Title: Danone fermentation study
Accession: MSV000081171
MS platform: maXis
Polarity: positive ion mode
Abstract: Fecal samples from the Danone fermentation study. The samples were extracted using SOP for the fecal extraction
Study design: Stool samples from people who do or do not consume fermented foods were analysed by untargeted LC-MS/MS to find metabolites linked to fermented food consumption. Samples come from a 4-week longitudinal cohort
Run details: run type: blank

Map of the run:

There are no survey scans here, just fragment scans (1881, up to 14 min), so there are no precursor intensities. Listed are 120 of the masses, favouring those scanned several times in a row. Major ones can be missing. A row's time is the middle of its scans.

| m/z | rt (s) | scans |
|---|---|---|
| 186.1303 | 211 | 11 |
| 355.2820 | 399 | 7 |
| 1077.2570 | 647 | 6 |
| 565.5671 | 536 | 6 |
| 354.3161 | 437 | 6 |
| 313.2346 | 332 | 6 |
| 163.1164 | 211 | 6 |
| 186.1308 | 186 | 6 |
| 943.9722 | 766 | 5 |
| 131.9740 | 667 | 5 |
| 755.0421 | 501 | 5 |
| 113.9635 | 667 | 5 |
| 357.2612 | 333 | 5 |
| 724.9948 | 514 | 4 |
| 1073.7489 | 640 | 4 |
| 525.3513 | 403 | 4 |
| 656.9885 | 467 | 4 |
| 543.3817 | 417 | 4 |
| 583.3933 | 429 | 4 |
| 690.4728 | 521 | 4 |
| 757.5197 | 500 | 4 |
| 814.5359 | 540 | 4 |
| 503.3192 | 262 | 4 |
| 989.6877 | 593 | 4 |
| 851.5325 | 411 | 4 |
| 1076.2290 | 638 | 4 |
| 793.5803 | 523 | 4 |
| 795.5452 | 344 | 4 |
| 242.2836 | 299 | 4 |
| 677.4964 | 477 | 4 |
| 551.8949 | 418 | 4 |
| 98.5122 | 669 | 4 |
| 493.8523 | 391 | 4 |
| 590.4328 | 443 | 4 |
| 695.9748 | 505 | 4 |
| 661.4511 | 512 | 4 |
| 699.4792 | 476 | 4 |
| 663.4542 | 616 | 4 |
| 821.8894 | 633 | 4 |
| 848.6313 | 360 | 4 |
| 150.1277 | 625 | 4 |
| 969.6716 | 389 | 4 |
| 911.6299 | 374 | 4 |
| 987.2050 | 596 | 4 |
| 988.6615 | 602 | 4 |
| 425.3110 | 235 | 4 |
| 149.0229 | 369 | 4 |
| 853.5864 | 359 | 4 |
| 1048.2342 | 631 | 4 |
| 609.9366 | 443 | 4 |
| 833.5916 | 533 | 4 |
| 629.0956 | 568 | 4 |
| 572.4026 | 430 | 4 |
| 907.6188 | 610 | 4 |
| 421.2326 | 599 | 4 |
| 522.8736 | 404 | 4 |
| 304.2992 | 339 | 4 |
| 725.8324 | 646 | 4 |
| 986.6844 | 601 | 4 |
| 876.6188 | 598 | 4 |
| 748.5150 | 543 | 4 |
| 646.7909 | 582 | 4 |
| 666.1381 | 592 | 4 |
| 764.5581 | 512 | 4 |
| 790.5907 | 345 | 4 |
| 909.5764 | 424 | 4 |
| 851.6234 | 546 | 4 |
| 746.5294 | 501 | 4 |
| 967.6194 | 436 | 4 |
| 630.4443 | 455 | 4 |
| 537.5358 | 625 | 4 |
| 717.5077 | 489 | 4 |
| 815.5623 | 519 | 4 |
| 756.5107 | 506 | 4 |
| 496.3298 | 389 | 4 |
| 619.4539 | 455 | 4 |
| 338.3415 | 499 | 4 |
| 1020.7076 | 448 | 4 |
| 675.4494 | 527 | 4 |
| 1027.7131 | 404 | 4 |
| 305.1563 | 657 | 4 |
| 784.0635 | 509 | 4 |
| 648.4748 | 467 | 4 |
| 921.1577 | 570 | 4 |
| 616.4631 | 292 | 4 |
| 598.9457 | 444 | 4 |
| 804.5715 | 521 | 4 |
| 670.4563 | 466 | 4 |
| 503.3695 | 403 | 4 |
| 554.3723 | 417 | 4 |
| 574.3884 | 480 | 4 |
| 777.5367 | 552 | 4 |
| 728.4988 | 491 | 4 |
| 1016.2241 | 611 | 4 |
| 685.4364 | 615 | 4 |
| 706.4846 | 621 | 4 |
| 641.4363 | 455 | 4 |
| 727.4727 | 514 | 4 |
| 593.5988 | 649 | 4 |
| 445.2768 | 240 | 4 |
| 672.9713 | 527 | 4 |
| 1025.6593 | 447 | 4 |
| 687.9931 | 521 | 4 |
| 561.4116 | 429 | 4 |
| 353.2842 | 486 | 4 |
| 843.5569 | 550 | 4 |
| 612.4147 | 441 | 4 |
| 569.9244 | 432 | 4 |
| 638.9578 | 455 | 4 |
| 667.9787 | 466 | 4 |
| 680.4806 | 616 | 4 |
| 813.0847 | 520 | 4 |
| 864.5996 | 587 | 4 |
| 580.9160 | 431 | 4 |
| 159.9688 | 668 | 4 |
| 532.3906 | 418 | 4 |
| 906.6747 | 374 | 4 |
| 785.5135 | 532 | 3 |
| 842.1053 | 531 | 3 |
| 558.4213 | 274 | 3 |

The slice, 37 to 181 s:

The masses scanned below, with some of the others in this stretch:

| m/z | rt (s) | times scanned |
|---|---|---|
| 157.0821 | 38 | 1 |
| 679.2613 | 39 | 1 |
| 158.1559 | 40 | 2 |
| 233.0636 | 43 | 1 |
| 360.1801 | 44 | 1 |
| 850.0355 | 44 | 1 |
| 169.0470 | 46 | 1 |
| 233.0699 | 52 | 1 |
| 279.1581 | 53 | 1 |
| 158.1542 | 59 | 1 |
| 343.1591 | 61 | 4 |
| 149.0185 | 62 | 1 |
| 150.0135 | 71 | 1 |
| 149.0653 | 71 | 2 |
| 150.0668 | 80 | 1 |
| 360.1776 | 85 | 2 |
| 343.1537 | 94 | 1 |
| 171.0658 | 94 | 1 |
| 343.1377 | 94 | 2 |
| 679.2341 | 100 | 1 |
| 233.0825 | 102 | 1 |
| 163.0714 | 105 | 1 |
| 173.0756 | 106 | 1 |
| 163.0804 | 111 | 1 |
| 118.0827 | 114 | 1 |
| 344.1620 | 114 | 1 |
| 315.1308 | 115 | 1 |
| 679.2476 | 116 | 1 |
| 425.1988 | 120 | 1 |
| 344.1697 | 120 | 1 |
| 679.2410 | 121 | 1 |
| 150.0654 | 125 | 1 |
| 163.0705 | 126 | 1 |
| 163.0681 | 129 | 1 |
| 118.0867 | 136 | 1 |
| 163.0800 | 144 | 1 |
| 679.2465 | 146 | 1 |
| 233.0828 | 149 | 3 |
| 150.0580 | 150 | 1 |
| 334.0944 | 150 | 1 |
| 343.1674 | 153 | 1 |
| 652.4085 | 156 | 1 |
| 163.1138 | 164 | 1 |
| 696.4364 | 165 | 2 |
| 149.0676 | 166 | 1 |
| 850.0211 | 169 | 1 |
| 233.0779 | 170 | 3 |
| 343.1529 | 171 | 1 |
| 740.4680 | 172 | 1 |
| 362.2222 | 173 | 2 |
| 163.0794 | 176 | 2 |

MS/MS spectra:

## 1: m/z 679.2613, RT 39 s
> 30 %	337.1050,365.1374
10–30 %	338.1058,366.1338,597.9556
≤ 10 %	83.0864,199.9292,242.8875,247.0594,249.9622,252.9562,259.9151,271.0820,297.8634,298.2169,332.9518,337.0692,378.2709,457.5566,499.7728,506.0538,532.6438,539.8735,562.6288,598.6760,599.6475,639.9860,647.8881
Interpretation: Formula: undetermined. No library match.

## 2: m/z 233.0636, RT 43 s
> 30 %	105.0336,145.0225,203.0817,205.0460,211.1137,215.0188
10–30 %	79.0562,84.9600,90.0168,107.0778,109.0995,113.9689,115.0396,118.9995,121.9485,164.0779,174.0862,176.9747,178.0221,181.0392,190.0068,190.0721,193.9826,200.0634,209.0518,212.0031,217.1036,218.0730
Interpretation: Formula: undetermined. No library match.

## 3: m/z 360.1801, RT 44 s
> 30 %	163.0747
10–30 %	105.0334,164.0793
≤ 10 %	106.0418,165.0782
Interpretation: Likely Di(propylene glycol) dibenzoate, CC(COCC(C)OC(=O)c1ccccc1)OC(=O)c1ccccc1 or a close isomer (C20H22O5, [M+NH4]+). Class: Benzene and substituted derivatives.
Assigned peaks:
m/z 105.0334 C7H5O+
m/z 163.0747 C10H11O2+
Structure candidates for C20H22O5 [M+NH4]+, most likely first:
Di(propylene glycol) dibenzoate, CC(COCC(C)OC(=O)c1ccccc1)OC(=O)c1ccccc1: 0.31
2-(2-benzoyloxypropoxy)propyl benzoate, CC(COC(=O)c1ccccc1)OCC(C)OC(=O)c1ccccc1: 0.14
2-(1-benzoyloxypropan-2-yloxy)propyl benzoate, CC(COC(=O)c1ccccc1)OC(C)COC(=O)c1ccccc1: 0.06
3-(3-benzoyloxypropoxy)propyl benzoate, O=C(OCCCOCCCOC(=O)c1ccccc1)c1ccccc1: 0.04
something else: 0.45

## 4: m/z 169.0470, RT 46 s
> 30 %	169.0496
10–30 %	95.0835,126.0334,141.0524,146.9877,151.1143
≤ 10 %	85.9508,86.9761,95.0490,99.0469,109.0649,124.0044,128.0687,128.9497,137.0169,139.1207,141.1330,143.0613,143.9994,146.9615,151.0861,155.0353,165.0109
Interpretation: Neutral losses: CO to 141.0524. Formula: undetermined. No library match.

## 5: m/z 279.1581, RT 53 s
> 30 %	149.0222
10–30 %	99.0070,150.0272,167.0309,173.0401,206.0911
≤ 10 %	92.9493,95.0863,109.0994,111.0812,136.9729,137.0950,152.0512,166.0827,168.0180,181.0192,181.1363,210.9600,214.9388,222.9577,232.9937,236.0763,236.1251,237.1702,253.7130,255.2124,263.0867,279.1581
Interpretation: Ion C16H23O4+, likely [M+H]+ of C16H22O4; structure open. Class: Benzene and substituted derivatives.
Assigned peaks:
m/z 95.0863 C7H11+
m/z 99.0070 C4H3O3+
m/z 111.0812 C7H11O+
m/z 137.0950 C9H13O+
m/z 149.0222 C8H5O3+
m/z 279.1581 C16H23O4+ precursor

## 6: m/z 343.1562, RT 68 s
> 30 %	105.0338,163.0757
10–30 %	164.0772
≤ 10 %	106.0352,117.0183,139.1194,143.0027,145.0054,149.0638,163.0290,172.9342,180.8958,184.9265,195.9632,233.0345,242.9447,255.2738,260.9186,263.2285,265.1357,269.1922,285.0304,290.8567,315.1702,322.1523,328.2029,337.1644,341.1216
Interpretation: [M+H]+ of C20H22O5; a weak lead is Di(propylene glycol) dibenzoate, CC(COCC(C)OC(=O)c1ccccc1)OC(=O)c1ccccc1 or something close to it. This scan alone may not settle the call.
Assigned peaks:
m/z 105.0338 C7H5O+
m/z 163.0757 C10H11O2+
Structure candidates for C20H22O5 [M+H]+, most likely first:
Di(propylene glycol) dibenzoate, CC(COCC(C)OC(=O)c1ccccc1)OC(=O)c1ccccc1: 0.42
2-(2-benzoyloxypropoxy)propyl benzoate, CC(COC(=O)c1ccccc1)OCC(C)OC(=O)c1ccccc1: 0.05
3-(3-benzoyloxypropoxy)propyl benzoate, O=C(OCCCOCCCOC(=O)c1ccccc1)c1ccccc1: 0.04
something else: 0.49

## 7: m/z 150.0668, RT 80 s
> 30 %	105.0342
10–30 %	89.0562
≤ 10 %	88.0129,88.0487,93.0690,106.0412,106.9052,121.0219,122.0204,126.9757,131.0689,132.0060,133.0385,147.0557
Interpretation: The ion is C7H8N3O+. This scan alone may not settle the call.

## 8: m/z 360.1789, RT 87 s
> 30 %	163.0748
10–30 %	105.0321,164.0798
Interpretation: Tentative composition C20H26NO5+. Another ion of the same compound would help confirm this.
Assigned peaks:
m/z 163.0748 C10H11O2+

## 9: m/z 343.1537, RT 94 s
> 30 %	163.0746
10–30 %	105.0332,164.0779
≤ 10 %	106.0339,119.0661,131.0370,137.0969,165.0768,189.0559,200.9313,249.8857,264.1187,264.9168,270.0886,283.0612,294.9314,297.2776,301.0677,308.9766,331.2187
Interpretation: [M+H]+ of C20H22O5; a weak lead is Di(propylene glycol) dibenzoate, CC(COCC(C)OC(=O)c1ccccc1)OC(=O)c1ccccc1 or something close to it. This scan alone may not settle the call.
Assigned peaks:
m/z 105.0332 C7H5O+
m/z 163.0746 C10H11O2+
Structure candidates for C20H22O5 [M+H]+, most likely first:
Di(propylene glycol) dibenzoate, CC(COCC(C)OC(=O)c1ccccc1)OC(=O)c1ccccc1: 0.40
2-(2-benzoyloxypropoxy)propyl benzoate, CC(COC(=O)c1ccccc1)OCC(C)OC(=O)c1ccccc1: 0.07
3-(3-benzoyloxypropoxy)propyl benzoate, O=C(OCCCOCCCOC(=O)c1ccccc1)c1ccccc1: 0.06
something else: 0.47

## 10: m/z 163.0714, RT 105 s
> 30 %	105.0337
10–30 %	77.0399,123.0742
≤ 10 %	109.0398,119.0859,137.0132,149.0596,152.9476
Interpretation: Formula: undetermined. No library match.

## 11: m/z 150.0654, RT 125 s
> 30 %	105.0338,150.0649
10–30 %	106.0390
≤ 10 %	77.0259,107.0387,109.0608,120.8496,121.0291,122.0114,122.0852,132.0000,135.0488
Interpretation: Tentative composition C7H8N3O+. This scan alone may not settle the call.

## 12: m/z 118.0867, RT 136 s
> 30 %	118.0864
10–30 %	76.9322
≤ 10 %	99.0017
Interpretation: Tentative composition C5H12NO2+. This scan alone may not settle the call.

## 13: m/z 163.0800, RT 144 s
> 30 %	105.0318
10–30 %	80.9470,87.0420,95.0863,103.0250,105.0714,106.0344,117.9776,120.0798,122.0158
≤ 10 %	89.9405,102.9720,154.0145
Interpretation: Formula: undetermined. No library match.

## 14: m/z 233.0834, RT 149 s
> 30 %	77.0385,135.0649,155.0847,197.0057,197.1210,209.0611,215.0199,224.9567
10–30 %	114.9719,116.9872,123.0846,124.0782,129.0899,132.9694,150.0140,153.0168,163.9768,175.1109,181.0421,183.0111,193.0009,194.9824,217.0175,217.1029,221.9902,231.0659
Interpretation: Low-mass fragments fit 155.0847 C12H11+, 77.0385 C6H5+. Formula: undetermined. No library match.

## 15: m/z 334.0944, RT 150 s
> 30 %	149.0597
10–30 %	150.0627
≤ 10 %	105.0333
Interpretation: Formula candidates: C15H17N3O4P+ 0.13. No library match.

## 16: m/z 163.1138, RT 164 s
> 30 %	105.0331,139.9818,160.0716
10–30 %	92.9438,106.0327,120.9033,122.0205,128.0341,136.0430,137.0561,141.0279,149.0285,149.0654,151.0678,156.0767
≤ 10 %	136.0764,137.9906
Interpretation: Formula: undetermined. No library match.

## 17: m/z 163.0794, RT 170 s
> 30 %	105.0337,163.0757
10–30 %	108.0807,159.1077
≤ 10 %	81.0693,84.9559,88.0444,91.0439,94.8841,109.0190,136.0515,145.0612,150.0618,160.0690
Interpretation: Formula: undetermined. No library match.

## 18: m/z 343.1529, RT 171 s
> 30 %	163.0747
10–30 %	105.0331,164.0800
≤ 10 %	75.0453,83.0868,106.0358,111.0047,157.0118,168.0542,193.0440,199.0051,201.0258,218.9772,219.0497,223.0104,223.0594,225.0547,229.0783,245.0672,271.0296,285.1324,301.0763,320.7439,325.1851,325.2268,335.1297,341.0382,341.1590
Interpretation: [M+H]+ of C20H22O5; a weak lead is Di(propylene glycol) dibenzoate, CC(COCC(C)OC(=O)c1ccccc1)OC(=O)c1ccccc1 or something close to it. This scan alone may not settle the call.
Assigned peaks:
m/z 105.0331 C7H5O+
m/z 163.0747 C10H11O2+
Structure candidates for C20H22O5 [M+H]+, most likely first:
Di(propylene glycol) dibenzoate, CC(COCC(C)OC(=O)c1ccccc1)OC(=O)c1ccccc1: 0.42
2-(2-benzoyloxypropoxy)propyl benzoate, CC(COC(=O)c1ccccc1)OCC(C)OC(=O)c1ccccc1: 0.07
3-(3-benzoyloxypropoxy)propyl benzoate, O=C(OCCCOCCCOC(=O)c1ccccc1)c1ccccc1: 0.06
something else: 0.45

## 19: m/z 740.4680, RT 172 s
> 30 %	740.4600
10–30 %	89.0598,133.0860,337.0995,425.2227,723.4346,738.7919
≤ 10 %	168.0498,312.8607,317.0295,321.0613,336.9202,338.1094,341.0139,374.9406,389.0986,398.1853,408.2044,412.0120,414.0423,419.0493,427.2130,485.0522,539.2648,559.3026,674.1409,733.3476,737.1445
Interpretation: Tentative composition C32H70NO17+. This scan alone may not settle the call.

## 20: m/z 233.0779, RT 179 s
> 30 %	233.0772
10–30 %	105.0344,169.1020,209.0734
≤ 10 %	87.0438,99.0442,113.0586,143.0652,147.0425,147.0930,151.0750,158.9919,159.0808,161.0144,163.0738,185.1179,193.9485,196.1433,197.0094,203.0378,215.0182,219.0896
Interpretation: Tentative composition C11H14NaO4+. Another ion of the same compound would help confirm this.

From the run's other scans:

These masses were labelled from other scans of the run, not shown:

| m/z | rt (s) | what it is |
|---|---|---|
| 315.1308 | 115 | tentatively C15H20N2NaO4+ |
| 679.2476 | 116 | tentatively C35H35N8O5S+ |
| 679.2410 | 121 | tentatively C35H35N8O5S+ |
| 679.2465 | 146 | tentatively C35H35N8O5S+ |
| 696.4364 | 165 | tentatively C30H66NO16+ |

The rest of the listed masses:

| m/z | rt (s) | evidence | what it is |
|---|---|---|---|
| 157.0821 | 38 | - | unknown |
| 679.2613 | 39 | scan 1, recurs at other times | unknown (perhaps background, or a peak's tail) |
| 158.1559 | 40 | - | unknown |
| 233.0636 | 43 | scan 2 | unknown |
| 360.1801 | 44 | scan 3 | likely Di(propylene glycol) dibenzoate or an isomer, C20H22O5 [M+NH4]+, usually a lab contaminant |
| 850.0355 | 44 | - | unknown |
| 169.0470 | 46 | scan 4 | unknown |
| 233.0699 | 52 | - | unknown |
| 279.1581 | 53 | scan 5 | probably C16H22O4 [M+H]+ |
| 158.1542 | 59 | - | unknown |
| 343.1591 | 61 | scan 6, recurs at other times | tentatively Di(propylene glycol) dibenzoate or an isomer, C20H22O5 [M+H]+, usually a lab contaminant (perhaps background, or a peak's tail) |
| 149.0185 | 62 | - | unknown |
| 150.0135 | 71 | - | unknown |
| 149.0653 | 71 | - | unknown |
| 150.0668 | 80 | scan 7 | probably C7H8N3O+ |
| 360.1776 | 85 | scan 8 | tentatively C20H26NO5+ |
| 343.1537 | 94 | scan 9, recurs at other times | tentatively Di(propylene glycol) dibenzoate or an isomer, C20H22O5 [M+H]+, usually a lab contaminant (perhaps background, or a peak's tail) |
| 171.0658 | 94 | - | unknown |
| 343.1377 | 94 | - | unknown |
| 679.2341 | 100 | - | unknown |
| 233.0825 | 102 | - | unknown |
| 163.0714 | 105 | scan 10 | unknown |
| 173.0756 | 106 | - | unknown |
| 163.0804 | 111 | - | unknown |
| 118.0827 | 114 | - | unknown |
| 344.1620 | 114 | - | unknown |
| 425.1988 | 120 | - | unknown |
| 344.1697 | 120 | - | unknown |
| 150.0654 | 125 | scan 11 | tentatively C7H8N3O+ |
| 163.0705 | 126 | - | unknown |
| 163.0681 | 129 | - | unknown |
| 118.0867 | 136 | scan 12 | tentatively C5H12NO2+ |
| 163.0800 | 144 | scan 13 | unknown |
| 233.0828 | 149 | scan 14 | unknown |
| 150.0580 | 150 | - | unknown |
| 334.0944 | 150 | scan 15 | unknown |
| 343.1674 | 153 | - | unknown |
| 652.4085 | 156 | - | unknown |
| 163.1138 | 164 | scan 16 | unknown |
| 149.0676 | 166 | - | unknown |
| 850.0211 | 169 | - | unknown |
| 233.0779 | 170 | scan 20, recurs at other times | tentatively C11H14NaO4+ (perhaps background, or a peak's tail) |
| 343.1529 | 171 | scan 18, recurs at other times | tentatively Di(propylene glycol) dibenzoate or an isomer, C20H22O5 [M+H]+, usually a lab contaminant (perhaps background, or a peak's tail) |
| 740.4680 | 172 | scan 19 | tentatively C32H70NO17+ |
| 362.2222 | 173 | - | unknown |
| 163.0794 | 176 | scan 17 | unknown |